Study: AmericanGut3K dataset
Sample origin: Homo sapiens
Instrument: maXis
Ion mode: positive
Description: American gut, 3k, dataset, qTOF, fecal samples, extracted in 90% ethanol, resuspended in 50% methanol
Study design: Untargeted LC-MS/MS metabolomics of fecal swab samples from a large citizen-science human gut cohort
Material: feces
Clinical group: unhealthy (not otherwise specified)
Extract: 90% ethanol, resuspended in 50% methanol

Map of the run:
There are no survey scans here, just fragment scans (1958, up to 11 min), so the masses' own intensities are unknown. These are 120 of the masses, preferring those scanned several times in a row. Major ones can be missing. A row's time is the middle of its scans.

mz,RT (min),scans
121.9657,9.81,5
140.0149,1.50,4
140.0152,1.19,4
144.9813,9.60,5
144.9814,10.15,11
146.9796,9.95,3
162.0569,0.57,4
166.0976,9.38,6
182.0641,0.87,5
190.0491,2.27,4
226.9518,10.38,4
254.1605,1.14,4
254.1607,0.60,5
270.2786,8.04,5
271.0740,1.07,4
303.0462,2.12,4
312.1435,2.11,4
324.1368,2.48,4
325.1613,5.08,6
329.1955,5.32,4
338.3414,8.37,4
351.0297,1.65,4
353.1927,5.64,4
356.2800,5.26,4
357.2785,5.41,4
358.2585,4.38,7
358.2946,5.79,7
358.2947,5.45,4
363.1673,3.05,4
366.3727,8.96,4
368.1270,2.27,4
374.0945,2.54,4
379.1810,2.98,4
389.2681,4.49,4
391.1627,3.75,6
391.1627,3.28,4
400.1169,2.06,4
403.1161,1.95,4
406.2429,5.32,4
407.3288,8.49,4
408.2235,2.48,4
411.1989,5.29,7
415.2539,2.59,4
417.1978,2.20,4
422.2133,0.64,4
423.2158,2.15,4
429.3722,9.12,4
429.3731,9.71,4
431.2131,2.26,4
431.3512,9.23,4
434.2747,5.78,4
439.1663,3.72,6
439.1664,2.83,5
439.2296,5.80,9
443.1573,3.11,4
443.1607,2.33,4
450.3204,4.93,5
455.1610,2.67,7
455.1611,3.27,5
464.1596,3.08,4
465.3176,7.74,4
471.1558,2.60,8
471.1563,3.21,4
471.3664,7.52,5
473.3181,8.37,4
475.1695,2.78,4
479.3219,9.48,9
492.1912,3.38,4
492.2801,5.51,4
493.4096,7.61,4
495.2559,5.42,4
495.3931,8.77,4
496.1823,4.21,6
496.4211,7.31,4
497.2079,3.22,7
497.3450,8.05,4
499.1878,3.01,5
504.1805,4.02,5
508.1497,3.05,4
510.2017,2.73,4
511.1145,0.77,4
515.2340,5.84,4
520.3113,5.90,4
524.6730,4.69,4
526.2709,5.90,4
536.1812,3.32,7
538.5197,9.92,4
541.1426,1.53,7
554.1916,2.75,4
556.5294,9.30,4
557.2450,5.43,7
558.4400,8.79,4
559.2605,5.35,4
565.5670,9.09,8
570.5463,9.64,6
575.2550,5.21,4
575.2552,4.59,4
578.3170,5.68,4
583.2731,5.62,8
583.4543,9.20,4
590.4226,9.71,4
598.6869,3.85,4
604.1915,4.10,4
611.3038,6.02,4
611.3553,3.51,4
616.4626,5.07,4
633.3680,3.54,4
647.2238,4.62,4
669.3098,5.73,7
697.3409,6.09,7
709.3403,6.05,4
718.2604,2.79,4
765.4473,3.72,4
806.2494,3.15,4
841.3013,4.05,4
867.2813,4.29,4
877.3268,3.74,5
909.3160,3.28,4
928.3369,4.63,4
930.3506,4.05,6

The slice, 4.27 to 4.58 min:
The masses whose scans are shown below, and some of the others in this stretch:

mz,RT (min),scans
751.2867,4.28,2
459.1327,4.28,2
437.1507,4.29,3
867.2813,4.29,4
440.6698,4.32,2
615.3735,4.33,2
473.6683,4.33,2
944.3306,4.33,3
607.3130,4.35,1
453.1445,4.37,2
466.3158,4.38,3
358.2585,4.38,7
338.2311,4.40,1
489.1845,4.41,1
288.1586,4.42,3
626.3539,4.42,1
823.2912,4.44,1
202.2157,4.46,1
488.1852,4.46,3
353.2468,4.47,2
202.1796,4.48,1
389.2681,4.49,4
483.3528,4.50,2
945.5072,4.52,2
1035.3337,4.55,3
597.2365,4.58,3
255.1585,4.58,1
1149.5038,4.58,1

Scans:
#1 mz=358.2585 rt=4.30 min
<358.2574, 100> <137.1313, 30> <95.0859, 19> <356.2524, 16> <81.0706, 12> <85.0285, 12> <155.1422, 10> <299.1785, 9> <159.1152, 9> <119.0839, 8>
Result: Ion formula probably C19H36NO5+.

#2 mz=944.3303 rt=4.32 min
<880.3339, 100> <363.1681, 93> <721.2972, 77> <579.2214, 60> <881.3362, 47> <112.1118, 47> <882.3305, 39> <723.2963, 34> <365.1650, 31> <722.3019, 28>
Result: By mass alone: 112.1118 C7H14N+. No confident formula. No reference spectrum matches.

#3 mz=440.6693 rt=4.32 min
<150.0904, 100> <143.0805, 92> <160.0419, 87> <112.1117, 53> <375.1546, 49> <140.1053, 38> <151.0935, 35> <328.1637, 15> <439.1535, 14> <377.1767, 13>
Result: By mass alone: 143.0805 C6H11N2O2+, 112.1117 C7H14N+. No confident formula. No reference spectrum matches.

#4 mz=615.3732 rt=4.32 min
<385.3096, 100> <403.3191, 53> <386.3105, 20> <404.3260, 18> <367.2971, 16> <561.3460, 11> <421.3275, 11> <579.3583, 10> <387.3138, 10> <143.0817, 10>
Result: Ion C32H55O11+, likely [M+H]+ of C32H54O11; structure open. This scan alone may not settle the call.
Peaks: 385.3096 C26H41O2+ | 403.3191 C26H43O3+ | 404.3260 C26H44O3+•

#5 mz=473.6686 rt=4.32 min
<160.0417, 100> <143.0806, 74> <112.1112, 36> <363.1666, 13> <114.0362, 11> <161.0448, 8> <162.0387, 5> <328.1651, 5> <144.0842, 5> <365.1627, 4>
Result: By mass alone: 143.0806 C6H11N2O2+, 112.1112 C7H14N+. No confident formula. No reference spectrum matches.

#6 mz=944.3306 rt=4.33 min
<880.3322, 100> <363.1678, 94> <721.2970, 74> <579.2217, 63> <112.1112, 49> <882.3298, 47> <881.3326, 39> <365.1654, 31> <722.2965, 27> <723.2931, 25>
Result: By mass alone: 112.1112 C7H14N+. No confident formula. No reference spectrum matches.

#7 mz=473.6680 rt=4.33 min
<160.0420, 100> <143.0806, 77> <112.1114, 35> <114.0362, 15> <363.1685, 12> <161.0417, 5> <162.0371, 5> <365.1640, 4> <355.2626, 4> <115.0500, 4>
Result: By mass alone: 143.0806 C6H11N2O2+, 112.1114 C7H14N+. No confident formula. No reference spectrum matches.

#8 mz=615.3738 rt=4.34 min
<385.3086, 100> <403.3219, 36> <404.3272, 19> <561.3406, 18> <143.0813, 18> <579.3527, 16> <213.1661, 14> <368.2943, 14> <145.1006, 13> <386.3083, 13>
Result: Ion formula C32H55O11+; adduct and structure open.
Peaks: 145.1006 C11H13+ | 385.3086 C26H41O2+ | 403.3219 C26H43O3+ | 404.3272 C26H44O3+• | 561.3406 C32H49O8+ loss of 3 H2O | 579.3527 C32H51O9+ loss of 2 H2O

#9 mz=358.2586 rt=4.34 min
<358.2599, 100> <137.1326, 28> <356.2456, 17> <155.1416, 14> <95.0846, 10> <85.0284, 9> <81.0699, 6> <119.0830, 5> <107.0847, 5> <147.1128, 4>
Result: Ion formula probably C19H36NO5+.

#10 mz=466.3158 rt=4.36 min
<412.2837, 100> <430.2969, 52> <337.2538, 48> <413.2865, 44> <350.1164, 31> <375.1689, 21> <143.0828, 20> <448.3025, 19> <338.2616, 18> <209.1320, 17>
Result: Level 3: C26H43NO6 | [M+H]+ | glycocholic acid or isomer | CC(CCC(=O)NCC(=O)O)C1CCC2C3C(O)CC4CC(O)CCC4(C)C3CC(O)C12C.
Peaks: 209.1320 C16H17+ | 337.2538 C24H33O+ | 338.2616 C24H34O+• | 412.2837 C26H38NO3+ loss of 3 H2O | 430.2969 C26H40NO4+ loss of 2 H2O | 448.3025 C26H42NO5+ loss of H2O

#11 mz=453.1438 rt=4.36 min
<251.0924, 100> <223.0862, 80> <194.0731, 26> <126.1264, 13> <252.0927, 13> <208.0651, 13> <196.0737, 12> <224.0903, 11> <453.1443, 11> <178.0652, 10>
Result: Ion C22H22ClN6O3+, likely [M+H]+ of C22H21ClN6O3; structure open.
Peaks: 178.0652 C13H8N+ | 194.0731 C11H13ClN+ | 208.0651 C12H13ClO+• | 223.0862 C14H11N2O+ | 453.1443 C22H22ClN6O3+ (precursor)
Ranked candidates for C22H21ClN6O3 [M+H]+: CCCCc1nc(Cl)c(C(=O)O)n1Cc1ccc(-c2ccccc2-c2nn[nH]n2)c(O)c1 (in silico) (0.09) | CCCCc1nc(Cl)c(C(=O)O)n1Cc1ccc(-c2ccc(O)cc2-c2nn[nH]n2)cc1 (0.08) | CCCCc1nc(Cl)c(C(=O)O)n1Cc1ccc(-c2cc(O)ccc2-c2nn[nH]n2)cc1 (in silico) (0.04) | not listed (0.79)

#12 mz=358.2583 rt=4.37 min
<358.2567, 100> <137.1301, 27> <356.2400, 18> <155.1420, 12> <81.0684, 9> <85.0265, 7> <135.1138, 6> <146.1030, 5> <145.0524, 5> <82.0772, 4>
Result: No confident formula. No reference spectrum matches.

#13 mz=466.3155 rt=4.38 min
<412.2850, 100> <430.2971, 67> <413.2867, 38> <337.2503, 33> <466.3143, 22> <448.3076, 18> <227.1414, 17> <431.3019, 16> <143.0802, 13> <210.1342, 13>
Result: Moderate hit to glycocholic acid, CC(CCC(=O)NCC(=O)O)C1CCC2C3C(O)CC4CC(O)CCC4(C)C3CC(O)C12C; C26H43NO6 as [M+H]+. The formula is firmer than the structure.
Peaks: 210.1342 C8H20NO5+ | 227.1414 C16H19O+ | 337.2503 C24H33O+ | 412.2850 C26H38NO3+ loss of 3 H2O | 430.2971 C26H40NO4+ loss of 2 H2O | 448.3076 C26H42NO5+ loss of H2O | 466.3143 C26H44NO6+ (precursor)

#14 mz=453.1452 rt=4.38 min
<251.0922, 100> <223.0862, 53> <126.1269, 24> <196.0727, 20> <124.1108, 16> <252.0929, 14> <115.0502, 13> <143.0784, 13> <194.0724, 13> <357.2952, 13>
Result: Ion formula probably C22H22ClN6O3+.
Peaks: 115.0502 C4H7N2O2+ | 124.1108 C8H14N+ | 126.1269 C8H16N+ | 194.0724 C11H13ClN+ | 223.0862 C14H11N2O+ | 251.0922 C14H11N4O+
Ranked candidates for C22H21ClN6O3 [M+H]+: CC(=O)CCc1nc(Cl)c(CO)n1Cc1ccc(-c2ccccc2-c2nn[nH]n2)c(O)c1 (in silico) (0.05) | CCCC(O)c1nc(Cl)c(C=O)n1Cc1ccc(-c2ccccc2-c2nn[nH]n2)cc1O (in silico) (0.05) | CCCCc1nc(Cl)c(C(=O)O)n1Cc1ccc(-c2ccc(O)cc2-c2nn[nH]n2)cc1 (0.04) | not listed (0.86)

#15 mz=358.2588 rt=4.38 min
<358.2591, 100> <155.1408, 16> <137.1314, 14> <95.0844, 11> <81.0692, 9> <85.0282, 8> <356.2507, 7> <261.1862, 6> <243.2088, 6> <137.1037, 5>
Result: By mass alone: 137.1314 C10H17+, 85.0282 C4H5O2+, 81.0692 C6H9+. No confident formula. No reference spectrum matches.

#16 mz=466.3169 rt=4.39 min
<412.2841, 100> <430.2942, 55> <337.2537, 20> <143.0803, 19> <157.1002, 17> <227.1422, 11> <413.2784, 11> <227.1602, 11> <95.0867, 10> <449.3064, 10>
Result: [M+H]+ of C26H43NO6: glycocholic acid, CC(CCC(=O)NCC(=O)O)C1CCC2C3C(O)CC4CC(O)CCC4(C)C3CC(O)C12C, or an isomer much like it.
Peaks: 157.1002 C12H13+ | 227.1422 C16H19O+ | 337.2537 C24H33O+ | 412.2841 C26H38NO3+ loss of 3 H2O | 413.2784 C22H39NO6+• | 430.2942 C26H40NO4+ loss of 2 H2O
Ranked candidates for C26H43NO6 [M+H]+: glycocholic acid, CC(CCC(=O)NCC(=O)O)C1CCC2C3C(O)CC4CC(O)CCC4(C)C3CC(O)C12C (0.44) | CC(CCC(=O)NCC(=O)O)C1CCC2C3(O)CCC4CC(O)CCC4(C)C3CC(O)C12C (0.12) | glycohyocholic acid, CC(CCC(=O)NCC(=O)O)C1CCC2C3C(O)C(O)C4CC(O)CCC4(C)C3CCC12C (0.04) | not listed (0.40)

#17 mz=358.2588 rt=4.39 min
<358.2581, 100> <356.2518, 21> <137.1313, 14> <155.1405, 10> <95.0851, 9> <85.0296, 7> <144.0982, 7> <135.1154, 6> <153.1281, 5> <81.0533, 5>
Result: By mass alone: 153.1281 C10H17O+, 95.0851 C7H11+. No confident formula. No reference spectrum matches.

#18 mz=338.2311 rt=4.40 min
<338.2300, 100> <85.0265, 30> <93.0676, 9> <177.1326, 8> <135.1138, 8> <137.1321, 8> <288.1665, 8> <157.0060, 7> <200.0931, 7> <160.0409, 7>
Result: By mass alone: 137.1321 C10H17+. No confident formula. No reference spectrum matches.

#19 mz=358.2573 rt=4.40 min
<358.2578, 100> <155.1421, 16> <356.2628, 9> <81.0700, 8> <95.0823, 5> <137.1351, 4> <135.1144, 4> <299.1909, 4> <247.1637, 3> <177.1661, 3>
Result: Ion formula probably C19H36NO5+. This spectrum alone may not be enough to confirm it.

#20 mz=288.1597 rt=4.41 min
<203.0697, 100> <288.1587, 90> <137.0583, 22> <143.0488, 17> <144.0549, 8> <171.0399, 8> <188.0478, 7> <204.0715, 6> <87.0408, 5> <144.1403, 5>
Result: Ion formula C17H22NO3+; adduct and structure open. This scan alone may not settle the call.
Peaks: 143.0488 C10H7O+ | 203.0697 C12H11O3+ loss of C5H11N | 288.1587 C17H22NO3+ (precursor)

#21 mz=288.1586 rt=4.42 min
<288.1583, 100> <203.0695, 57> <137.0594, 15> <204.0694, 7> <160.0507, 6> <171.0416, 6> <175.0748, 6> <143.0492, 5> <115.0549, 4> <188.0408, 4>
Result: Ion formula C17H22NO3+; adduct and structure open.
Peaks: 115.0549 C9H7+ | 137.0594 C8H9O2+ | 143.0492 C10H7O+ | 160.0507 C10H8O2+• | 175.0748 C11H11O2+ | 203.0695 C12H11O3+ loss of C5H11N | 288.1583 C17H22NO3+ (precursor)

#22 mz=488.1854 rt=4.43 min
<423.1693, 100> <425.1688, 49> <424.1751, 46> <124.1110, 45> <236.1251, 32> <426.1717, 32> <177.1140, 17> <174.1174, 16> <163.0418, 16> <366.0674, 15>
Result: Ranked ion formulas (unconfirmed): C24H30N3O6S+, score 0.11. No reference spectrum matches.

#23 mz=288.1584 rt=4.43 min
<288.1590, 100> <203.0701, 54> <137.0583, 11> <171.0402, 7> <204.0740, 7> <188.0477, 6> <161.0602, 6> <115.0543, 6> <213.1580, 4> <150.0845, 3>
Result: Ion formula C17H22NO3+; adduct and structure open. This scan alone may not settle the call.
Peaks: 115.0543 C9H7+ | 161.0602 C10H9O2+ | 203.0701 C12H11O3+ loss of C5H11N | 288.1590 C17H22NO3+ (precursor)

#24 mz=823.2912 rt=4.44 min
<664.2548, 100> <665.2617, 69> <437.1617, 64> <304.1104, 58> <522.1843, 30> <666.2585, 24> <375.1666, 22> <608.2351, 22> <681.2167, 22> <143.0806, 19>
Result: By mass alone: 143.0806 C6H11N2O2+. No confident formula. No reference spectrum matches.

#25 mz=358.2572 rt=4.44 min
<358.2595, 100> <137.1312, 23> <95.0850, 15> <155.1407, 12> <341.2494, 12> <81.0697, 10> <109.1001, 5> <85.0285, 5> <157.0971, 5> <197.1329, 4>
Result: By mass alone: 95.0850 C7H11+, 85.0285 C4H5O2+, 81.0697 C6H9+. No confident formula. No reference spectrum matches.

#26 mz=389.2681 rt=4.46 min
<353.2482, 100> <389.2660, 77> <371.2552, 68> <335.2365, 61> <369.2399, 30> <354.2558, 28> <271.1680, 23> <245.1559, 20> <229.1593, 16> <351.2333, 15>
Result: Ion formula C24H37O4+; adduct and structure open.
Peaks: 229.1593 C16H21O+ | 271.1680 C18H23O2+ | 335.2365 C24H31O+ loss of 3 H2O | 353.2482 C24H33O2+ loss of 2 H2O | 354.2558 C24H34O2+• | 371.2552 C24H35O3+ loss of H2O | 389.2660 C24H37O4+ (precursor)

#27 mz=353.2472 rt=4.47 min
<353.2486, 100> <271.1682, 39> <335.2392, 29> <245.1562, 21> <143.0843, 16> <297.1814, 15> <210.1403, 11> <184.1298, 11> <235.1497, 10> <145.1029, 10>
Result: Ion formula C24H33O2+; adduct and structure open. This scan alone may not settle the call.

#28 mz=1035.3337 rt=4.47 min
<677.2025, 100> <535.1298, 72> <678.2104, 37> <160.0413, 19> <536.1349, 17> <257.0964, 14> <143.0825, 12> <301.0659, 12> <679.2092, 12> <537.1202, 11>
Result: Ion formula probably C46H55N10O14S2+.

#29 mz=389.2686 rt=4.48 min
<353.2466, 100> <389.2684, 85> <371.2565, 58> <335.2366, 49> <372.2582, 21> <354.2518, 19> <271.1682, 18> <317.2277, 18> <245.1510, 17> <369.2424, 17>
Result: Ion formula C24H37O4+; adduct and structure open. Class: Steroids and steroid derivatives.
Peaks: 271.1682 C18H23O2+ | 317.2277 C24H29+ | 335.2366 C24H31O+ loss of 3 H2O | 353.2466 C24H33O2+ loss of 2 H2O | 371.2565 C24H35O3+ loss of H2O | 389.2684 C24H37O4+ (precursor)

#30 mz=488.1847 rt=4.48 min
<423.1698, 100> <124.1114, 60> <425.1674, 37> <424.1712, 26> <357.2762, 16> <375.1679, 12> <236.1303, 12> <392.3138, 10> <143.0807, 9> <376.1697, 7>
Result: By mass alone: 143.0807 C6H11N2O2+, 124.1114 C8H14N+. No confident formula. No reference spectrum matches.

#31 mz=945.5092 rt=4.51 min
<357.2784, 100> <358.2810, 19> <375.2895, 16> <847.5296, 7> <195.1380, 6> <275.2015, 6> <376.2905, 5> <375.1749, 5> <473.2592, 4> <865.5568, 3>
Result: Ion formula C48H81O14S2+; adduct and structure open. Class: Steroids and steroid derivatives.
Peaks: 195.1380 C12H19O2+ | 357.2784 C24H37O2+
Ranked candidates for C24H40O7S [2M+H]+: Ursodeoxycholic acid 3-sulfate, CC(CCC(=O)O)C1CCC2C3C(O)CC4CC(OS(=O)(=O)O)CCC4(C)C3CCC12C (0.13) | CC(CCC(=O)O)C1CCC2C3CCC4CC(OS(=O)(=O)O)CCC4(C)C3CC(O)C12C (0.12) | deoxycholic acid 12-sulfate, CC(CCC(=O)O)C1CCC2C3CCC4CC(O)CCC4(C)C3CC(OS(=O)(=O)O)C12C (0.06) | Chenodeoxycholic acid sulfate, CC(CCC(=O)O)C1CCC2C3C(OS(=O)(=O)O)CC4CC(O)CCC4(C)C3CCC12C (0.04) | not listed (0.65)

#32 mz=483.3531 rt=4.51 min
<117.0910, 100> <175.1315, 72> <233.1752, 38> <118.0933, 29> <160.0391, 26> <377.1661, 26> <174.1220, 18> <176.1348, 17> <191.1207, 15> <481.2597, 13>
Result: Likely PPG (8), CC(O)COC(C)COC(C)COC(C)COC(C)COC(C)COC(C)COC(C)CO (C24H50O9, [M+H]+). Some main peaks are unassigned, so the spectrum may be mixed.

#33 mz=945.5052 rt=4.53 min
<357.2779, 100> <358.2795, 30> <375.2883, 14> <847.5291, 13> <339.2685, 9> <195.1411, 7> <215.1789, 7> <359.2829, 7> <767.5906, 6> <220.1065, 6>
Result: Ion formula C48H81O14S2+; adduct and structure open. Class: Steroids and steroid derivatives.
Peaks: 215.1789 C16H23+ | 339.2685 C24H35O+ | 357.2779 C24H37O2+ | 375.2883 C24H39O3+

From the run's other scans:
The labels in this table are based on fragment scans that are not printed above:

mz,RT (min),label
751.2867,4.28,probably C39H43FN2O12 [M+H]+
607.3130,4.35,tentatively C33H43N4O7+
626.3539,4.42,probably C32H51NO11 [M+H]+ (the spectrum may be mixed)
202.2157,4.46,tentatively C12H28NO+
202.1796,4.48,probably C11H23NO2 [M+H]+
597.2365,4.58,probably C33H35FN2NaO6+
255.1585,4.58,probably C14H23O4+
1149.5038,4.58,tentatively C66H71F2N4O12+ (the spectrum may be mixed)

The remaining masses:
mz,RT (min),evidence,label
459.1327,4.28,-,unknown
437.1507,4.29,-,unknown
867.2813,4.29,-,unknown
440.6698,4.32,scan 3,unknown
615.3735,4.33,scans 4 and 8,probably C32H54O11 [M+H]+
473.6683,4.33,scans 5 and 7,unknown
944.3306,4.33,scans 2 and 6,unknown
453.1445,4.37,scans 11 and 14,probably C22H21ClN6O3 [M+H]+
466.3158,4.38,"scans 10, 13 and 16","glycocholic acid or an isomer, C26H43NO6 [M+H]+"
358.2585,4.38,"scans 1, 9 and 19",tentatively C19H36NO5+
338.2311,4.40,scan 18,unknown
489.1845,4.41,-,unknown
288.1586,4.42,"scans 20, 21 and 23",probably C17H22NO3+
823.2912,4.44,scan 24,unknown
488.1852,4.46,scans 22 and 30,unknown
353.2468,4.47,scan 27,probably C24H33O2+
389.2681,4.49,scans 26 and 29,C24H37O4+
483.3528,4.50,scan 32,"likely PPG (8), C24H50O9 [M+H]+ (the spectrum may be mixed), usually a lab contaminant"
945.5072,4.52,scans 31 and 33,C48H81O14S2+
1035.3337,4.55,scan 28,tentatively C46H55N10O14S2+